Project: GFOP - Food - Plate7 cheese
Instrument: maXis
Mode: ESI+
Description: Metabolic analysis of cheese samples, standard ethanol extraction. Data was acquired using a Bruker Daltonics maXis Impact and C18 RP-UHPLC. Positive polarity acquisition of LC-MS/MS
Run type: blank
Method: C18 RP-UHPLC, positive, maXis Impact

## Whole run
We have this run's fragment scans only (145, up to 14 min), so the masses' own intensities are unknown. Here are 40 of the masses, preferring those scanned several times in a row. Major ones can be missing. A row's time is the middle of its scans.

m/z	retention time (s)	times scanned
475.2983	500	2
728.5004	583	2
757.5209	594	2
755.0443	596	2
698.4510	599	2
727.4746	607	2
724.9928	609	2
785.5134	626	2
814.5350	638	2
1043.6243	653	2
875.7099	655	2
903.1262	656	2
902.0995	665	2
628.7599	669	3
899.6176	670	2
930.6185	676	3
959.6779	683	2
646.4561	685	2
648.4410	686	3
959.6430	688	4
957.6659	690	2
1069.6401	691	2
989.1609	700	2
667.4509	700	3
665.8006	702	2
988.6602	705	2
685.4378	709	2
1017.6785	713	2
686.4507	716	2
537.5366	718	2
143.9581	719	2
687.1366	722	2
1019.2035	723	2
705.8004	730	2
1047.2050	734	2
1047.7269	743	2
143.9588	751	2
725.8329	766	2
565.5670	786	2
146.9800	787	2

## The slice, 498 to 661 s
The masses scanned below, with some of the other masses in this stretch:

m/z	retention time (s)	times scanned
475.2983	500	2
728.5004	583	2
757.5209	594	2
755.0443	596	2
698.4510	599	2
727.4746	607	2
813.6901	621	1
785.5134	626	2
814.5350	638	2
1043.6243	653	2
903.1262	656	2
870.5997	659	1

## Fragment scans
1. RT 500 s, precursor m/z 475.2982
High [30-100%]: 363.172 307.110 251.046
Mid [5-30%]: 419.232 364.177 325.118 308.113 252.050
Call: Likely formula C28H43O4P ([M+H]+, ion C28H44O4P+). Class: Organic phosphoric acids and derivatives.
Peaks: 363.172 C20H28O4P+; 307.110 C16H20O4P+; 251.046 C12H12O4P+

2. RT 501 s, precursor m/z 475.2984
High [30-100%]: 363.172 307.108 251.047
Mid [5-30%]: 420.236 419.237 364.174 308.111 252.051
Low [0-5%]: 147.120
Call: Likely formula C28H43O4P ([M+H]+, ion C28H44O4P+). Class: Organic phosphoric acids and derivatives.
Peaks: 363.172 C20H28O4P+; 307.108 C16H20O4P+; 251.047 C12H12O4P+

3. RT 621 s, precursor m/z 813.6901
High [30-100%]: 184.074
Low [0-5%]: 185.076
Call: Likely formula C47H93N2O6P ([M+H]+, ion C47H94N2O6P+). Class: Sphingolipids.
Peaks: 184.074 C5H15NO4P+

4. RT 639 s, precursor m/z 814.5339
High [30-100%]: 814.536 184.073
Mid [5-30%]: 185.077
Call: The ion is best explained as C47H77NO8P+.
Peaks: 814.536 C47H77NO8P+ (precursor); 184.073 C5H15NO4P+

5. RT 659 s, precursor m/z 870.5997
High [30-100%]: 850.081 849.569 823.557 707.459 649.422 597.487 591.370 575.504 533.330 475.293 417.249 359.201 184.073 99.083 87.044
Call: Level 4: C51H85NO8P+.
Peaks: 649.422 C37H62O7P+; 575.504 C37H67O4+; 359.201 C25H27O2+; 184.073 C5H15NO4P+; 87.044 C4H7O2+

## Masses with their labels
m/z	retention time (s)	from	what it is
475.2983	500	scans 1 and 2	probably C28H43O4P [M+H]+
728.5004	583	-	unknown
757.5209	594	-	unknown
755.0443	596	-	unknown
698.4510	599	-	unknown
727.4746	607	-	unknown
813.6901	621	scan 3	probably C47H93N2O6P [M+H]+
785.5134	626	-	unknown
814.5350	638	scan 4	C47H77NO8P+
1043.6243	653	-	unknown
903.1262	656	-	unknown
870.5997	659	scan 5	C51H85NO8P+